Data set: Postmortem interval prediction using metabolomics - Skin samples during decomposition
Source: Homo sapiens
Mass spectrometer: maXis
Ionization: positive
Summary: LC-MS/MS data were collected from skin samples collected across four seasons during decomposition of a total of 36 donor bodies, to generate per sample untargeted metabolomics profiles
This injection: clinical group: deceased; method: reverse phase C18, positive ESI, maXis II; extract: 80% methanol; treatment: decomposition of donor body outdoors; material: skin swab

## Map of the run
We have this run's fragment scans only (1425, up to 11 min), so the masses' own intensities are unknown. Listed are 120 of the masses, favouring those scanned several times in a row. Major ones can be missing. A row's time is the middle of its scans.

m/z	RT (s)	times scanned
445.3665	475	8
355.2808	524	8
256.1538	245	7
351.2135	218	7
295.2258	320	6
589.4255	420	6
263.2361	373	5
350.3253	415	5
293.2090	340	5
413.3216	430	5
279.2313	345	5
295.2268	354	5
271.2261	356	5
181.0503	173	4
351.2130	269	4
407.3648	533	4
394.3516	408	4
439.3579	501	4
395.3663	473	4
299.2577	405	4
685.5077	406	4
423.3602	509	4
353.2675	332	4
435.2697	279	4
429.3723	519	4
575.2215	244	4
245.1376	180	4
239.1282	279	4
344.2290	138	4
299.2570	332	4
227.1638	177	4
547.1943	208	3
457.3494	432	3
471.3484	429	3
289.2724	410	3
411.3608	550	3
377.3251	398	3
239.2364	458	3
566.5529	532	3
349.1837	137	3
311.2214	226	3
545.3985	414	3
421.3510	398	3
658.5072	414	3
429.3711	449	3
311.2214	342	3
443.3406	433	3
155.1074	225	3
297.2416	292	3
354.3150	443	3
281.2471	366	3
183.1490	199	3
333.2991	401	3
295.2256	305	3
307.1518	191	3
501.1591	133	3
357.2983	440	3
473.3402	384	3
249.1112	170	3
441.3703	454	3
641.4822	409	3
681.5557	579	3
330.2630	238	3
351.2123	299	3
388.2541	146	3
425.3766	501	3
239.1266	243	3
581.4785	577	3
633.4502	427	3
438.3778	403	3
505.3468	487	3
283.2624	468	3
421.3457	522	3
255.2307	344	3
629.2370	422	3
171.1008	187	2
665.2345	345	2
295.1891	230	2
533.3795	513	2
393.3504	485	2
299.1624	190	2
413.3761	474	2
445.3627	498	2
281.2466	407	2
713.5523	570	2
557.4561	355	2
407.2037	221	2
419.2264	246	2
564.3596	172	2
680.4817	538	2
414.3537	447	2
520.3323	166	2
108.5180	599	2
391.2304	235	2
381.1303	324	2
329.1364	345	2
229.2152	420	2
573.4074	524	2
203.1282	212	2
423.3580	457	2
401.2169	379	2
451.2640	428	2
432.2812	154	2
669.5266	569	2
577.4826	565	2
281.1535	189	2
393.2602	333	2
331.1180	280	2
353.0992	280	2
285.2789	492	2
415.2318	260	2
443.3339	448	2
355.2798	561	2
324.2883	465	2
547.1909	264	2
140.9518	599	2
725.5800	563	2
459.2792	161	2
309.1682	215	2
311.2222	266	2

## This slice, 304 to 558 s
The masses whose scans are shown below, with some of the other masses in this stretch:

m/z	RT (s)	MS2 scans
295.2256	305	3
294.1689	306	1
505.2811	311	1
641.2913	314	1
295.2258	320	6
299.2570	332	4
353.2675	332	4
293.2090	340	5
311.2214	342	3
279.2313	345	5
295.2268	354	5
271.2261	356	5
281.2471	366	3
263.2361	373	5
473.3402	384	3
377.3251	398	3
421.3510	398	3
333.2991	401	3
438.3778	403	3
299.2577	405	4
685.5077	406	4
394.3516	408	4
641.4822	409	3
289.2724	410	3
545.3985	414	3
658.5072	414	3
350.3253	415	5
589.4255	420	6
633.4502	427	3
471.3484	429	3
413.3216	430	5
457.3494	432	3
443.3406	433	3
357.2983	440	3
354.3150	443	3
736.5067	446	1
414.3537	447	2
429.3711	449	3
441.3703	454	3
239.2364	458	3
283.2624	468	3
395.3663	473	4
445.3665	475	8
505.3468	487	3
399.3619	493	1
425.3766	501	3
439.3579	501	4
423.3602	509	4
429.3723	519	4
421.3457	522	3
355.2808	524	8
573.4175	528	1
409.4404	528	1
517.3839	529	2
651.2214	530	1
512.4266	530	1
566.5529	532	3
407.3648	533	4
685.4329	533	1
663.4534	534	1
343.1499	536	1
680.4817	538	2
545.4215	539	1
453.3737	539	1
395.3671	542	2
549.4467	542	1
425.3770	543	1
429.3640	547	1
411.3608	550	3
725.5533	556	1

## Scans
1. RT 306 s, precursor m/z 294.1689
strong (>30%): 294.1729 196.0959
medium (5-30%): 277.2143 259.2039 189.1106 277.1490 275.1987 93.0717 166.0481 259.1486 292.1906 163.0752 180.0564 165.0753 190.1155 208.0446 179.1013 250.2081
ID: Low-mass fragments fit 93.0717 C7H9+.

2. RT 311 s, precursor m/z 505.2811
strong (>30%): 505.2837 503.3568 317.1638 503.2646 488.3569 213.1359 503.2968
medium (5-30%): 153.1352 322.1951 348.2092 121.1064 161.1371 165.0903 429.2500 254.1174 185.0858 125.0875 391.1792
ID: No annotation.

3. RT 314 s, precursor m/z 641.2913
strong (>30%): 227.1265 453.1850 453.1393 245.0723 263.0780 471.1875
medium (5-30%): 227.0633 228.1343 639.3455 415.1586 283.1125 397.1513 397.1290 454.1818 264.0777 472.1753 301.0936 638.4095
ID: Formula candidates: C28H50O14P+, score 0.20.

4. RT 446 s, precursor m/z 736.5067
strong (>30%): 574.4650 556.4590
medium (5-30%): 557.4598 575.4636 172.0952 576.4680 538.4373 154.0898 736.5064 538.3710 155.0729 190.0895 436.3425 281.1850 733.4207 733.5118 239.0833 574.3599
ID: Formula candidates: C38H75NO10P+, score 0.11.

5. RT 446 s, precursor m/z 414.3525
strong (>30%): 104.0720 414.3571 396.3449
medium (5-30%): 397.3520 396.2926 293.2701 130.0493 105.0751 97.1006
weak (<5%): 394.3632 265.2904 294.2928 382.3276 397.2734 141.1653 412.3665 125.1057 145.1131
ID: Ion formula probably C24H48NO4+. This scan alone may not settle the call.
Peaks: m/z 97.1006 C7H13+; m/z 104.0720 C4H10NO2+; m/z 130.0493 C5H8NO3+; m/z 396.3449 C24H46NO3+ loss of H2O; m/z 414.3571 C24H48NO4+ (precursor)

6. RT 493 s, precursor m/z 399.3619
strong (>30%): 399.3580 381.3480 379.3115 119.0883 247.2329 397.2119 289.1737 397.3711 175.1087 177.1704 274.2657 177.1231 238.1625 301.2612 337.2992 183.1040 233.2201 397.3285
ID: Ion formula probably C28H47O+. Some main peaks are unassigned, so the spectrum may be mixed.

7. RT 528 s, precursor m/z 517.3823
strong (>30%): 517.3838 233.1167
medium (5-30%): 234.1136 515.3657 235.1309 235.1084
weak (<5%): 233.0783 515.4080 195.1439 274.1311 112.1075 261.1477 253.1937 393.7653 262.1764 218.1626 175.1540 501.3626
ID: Likely formula C30H54O5 ([M+Na]+, ion C30H54NaO5+). This scan alone may not settle the call.
Peaks: m/z 233.0783 C11H14NaO4+; m/z 517.3838 C30H54NaO5+ (precursor)

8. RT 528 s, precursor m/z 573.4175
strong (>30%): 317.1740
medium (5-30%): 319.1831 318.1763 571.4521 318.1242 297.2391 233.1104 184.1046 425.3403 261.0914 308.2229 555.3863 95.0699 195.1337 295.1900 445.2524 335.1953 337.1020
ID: Ion formula probably C33H58NaO6+. This scan alone may not settle the call.
Peaks: m/z 195.1337 C10H20NaO2+; m/z 297.2391 C16H34NaO3+; m/z 317.1740 C17H26NaO4+; m/z 425.3403 C27H46NaO2+; m/z 445.2524 C24H38NaO6+

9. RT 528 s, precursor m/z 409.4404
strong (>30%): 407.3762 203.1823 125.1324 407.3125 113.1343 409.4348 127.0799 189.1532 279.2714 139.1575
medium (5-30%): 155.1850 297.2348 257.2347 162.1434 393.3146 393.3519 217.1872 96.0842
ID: Low-mass fragments fit 125.1324 C9H17+, 113.1343 C8H17+.

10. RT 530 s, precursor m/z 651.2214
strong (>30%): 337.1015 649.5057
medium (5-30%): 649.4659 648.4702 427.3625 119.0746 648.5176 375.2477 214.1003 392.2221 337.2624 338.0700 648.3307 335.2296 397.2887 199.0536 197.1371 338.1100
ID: Ion formula C36H36NaO10+; adduct and structure open. This scan alone may not settle the call.

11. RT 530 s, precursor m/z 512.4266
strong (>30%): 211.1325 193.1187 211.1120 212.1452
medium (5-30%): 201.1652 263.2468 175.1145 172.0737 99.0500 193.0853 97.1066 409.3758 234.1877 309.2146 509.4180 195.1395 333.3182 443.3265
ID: Appears at about the same time as scan 7, and the two masses fit one molecule, C30H54O5, as [M+Na]+ there and [M+NH4]+ here. The ion is then C30H58NO5+.
Peaks: m/z 193.0853 C11H13O3+; m/z 195.1395 C12H19O2+; m/z 201.1652 C15H21+; m/z 211.1120 C15H15O+; m/z 211.1325 C12H19O3+; m/z 212.1452 C15H18N+; m/z 234.1877 C15H24NO+; m/z 333.3182 C23H41O+

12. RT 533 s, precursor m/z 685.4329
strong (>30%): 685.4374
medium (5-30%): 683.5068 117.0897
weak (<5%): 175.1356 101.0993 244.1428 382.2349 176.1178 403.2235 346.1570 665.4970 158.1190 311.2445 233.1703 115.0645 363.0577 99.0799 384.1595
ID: Ion formula C42H63NaO4P+; adduct and structure open. This ion alone may not settle the call.

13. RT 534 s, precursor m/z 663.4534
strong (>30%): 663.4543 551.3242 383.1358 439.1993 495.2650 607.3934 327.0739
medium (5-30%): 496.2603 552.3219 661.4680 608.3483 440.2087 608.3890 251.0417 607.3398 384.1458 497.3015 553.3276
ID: [M+H]+ of C42H63O4P, probably Tris(2,4-di-tert-butylphenyl)phosphate, CC(C)(C)c1ccc(OP(=O)(Oc2ccc(C(C)(C)C)cc2C(C)(C)C)Oc2ccc(C(C)(C)C)cc2C(C)(C)C)c(C(C)(C)C)c1. Likely class: Organic phosphoric acids and derivatives.
Ranked candidates for C42H63O4P [M+H]+: Tris(2,4-di-tert-butylphenyl)phosphate, CC(C)(C)c1ccc(OP(=O)(Oc2ccc(C(C)(C)C)cc2C(C)(C)C)Oc2ccc(C(C)(C)C)cc2C(C)(C)C)c(C(C)(C)C)c1, p=0.83; none of these, p=0.17
Peaks: m/z 439.1993 C26H32O4P+; m/z 495.2650 C30H40O4P+; m/z 551.3242 C34H48O4P+; m/z 607.3934 C38H56O4P+ loss of C4H8; m/z 663.4543 C42H64O4P+ (precursor)

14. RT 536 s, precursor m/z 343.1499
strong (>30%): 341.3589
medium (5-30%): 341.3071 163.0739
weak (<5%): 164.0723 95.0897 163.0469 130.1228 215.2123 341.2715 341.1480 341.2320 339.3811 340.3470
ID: Ion formula probably C20H23O5+. This scan alone may not settle the call. Some main peaks are unassigned, so the spectrum may be mixed.

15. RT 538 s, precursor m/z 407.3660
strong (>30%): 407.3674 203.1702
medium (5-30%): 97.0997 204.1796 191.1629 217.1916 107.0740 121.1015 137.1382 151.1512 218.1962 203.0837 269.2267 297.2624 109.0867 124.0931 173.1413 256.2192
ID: Ion formula probably C30H47+. This scan alone may not settle the call.

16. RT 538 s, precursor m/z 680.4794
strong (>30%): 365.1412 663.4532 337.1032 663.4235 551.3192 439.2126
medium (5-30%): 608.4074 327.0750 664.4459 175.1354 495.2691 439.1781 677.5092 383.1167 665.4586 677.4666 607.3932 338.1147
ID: Comes out with scan 13, and together they fit one molecule, C42H63O4P, as [M+H]+ there and [M+NH4]+ here. So this ion is probably C42H67NO4P+.

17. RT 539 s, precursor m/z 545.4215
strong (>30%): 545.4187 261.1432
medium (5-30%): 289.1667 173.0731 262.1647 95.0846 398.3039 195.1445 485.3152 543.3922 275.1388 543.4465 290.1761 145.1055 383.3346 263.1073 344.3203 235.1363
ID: Ion formula probably C32H58NaO5+. This ion alone may not settle the call.

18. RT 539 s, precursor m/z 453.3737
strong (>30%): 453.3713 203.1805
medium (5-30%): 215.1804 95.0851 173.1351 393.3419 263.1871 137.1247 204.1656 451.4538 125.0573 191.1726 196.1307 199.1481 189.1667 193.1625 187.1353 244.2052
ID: Ion formula probably C31H49O2+. This scan alone may not settle the call.

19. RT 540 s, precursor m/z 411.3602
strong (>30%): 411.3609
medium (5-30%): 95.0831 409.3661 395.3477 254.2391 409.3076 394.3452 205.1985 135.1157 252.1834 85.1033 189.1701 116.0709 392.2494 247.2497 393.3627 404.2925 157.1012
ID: Ion formula probably C29H47O+. This scan alone may not settle the call.

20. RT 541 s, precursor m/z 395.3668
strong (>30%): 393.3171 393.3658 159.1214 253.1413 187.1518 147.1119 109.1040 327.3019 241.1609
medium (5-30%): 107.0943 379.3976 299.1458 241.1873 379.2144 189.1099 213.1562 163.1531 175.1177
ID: Ion formula probably C29H47+. This scan alone may not settle the call. Some main peaks are unassigned, so the spectrum may be mixed.

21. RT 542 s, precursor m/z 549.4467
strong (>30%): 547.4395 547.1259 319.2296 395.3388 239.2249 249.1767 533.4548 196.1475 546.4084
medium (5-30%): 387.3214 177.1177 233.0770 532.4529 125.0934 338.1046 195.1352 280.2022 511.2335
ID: Ion formula probably C32H62NaO5+. This ion alone may not settle the call. Some main peaks are unassigned, so the spectrum may be mixed.

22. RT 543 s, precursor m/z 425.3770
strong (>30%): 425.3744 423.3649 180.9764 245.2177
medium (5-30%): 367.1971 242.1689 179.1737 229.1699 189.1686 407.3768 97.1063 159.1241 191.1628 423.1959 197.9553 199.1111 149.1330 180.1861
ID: Ion formula probably C30H49O+. Some main peaks are unassigned, so the spectrum may be mixed.

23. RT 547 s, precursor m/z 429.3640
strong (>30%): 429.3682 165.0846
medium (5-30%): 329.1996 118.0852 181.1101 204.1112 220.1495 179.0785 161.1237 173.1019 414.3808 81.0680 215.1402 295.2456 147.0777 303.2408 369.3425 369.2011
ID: Precursor loses C2H4O2 to 369.3425. Low-mass fragments fit 118.0852 C5H12NO2+.

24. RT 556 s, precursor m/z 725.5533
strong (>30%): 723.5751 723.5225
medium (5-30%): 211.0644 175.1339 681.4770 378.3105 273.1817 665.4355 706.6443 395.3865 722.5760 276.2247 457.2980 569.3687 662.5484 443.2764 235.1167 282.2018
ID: Ion formula probably C42H77O9+. This ion alone may not settle the call.

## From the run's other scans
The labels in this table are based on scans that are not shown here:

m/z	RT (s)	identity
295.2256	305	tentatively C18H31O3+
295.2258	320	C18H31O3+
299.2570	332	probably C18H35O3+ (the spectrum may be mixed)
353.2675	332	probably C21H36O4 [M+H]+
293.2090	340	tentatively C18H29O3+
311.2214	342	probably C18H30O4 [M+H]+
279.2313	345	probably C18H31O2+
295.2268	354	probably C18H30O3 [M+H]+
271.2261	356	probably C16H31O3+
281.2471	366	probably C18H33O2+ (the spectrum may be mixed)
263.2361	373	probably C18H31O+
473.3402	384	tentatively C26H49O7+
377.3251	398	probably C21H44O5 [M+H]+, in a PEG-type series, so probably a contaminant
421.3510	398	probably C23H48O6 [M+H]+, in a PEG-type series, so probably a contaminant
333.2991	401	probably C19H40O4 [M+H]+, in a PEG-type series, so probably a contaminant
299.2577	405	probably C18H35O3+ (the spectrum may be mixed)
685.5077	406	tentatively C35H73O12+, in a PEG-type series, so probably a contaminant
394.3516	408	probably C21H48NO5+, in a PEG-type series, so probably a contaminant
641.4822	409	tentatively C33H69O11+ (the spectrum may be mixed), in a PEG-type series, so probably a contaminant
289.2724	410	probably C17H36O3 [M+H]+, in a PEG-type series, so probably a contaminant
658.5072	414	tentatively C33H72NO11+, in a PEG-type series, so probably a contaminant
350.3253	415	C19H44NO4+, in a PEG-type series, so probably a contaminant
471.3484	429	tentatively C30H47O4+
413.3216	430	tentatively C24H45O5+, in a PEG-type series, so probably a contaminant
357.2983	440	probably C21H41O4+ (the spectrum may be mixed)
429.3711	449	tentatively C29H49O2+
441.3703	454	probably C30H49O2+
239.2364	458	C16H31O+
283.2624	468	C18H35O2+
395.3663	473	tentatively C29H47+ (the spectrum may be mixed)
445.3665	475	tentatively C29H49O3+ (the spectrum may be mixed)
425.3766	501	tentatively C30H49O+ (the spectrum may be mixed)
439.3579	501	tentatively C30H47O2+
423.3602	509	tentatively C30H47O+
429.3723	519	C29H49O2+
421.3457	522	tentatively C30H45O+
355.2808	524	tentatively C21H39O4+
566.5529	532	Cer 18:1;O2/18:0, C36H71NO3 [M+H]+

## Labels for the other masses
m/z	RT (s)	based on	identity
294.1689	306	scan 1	not assigned
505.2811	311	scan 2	not assigned
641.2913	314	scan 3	not assigned
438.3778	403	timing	probably [M+NH4]+ of the molecule that gives 421.3510 (C23H48O6), in a PEG-type series, so probably a contaminant
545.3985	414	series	probably an ethoxylated polymer, one of a series 44.026 Da apart in neutral mass
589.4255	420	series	probably an ethoxylated polymer, one of a series 44.026 Da apart in neutral mass
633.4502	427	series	probably an ethoxylated polymer, one of a series 44.026 Da apart in neutral mass
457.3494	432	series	probably an ethoxylated polymer, one of a series 44.026 Da apart in neutral mass
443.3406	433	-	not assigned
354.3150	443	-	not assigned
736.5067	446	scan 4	not assigned
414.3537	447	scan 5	tentatively C24H48NO4+
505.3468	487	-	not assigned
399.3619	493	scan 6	tentatively C28H47O+ (the spectrum may be mixed)
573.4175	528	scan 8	tentatively C33H58NaO6+
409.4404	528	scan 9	not assigned
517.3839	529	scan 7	probably C30H54O5 [M+Na]+
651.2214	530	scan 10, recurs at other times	probably C36H36NaO10+ (perhaps background, or a peak's tail)
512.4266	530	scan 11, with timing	probably [M+NH4]+ of the molecule that gives 517.3839 (C30H54O5)
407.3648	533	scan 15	tentatively C30H47+
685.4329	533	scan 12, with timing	probably [M+Na]+ of the molecule that gives 663.4534 (likely Tris(2,4-di-tert-butylphenyl)phosphate), usually a lab contaminant
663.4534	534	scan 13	likely Tris(2,4-di-tert-butylphenyl)phosphate, C42H63O4P [M+H]+, usually a lab contaminant
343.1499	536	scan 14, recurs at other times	tentatively C20H23O5+ (the spectrum may be mixed) (perhaps background, or a peak's tail)
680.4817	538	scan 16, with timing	probably [M+NH4]+ of the molecule that gives 663.4534 (likely Tris(2,4-di-tert-butylphenyl)phosphate), usually a lab contaminant
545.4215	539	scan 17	tentatively C32H58NaO5+
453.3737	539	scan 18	tentatively C31H49O2+
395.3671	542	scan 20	tentatively C29H47+ (the spectrum may be mixed)
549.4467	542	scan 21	tentatively C32H62NaO5+ (the spectrum may be mixed)
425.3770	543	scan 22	tentatively C30H49O+ (the spectrum may be mixed)
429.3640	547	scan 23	not assigned
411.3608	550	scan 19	tentatively C29H47O+
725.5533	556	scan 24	tentatively C42H77O9+

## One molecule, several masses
- At 398 s, 2 masses probably come from one molecule, C23H48O6, in a PEG-type series, so probably a contaminant: 421.3510 [M+H]+ and 438.3778 [M+NH4]+.
- At 529 s, 2 masses probably come from one molecule, C30H54O5: 517.3839 [M+Na]+ and 512.4266 [M+NH4]+.
- At 534 s, 3 masses probably come from one molecule, likely Tris(2,4-di-tert-butylphenyl)phosphate (C42H63O4P), usually a lab contaminant: 663.4534 [M+H]+, 685.4329 [M+Na]+ and 680.4817 [M+NH4]+.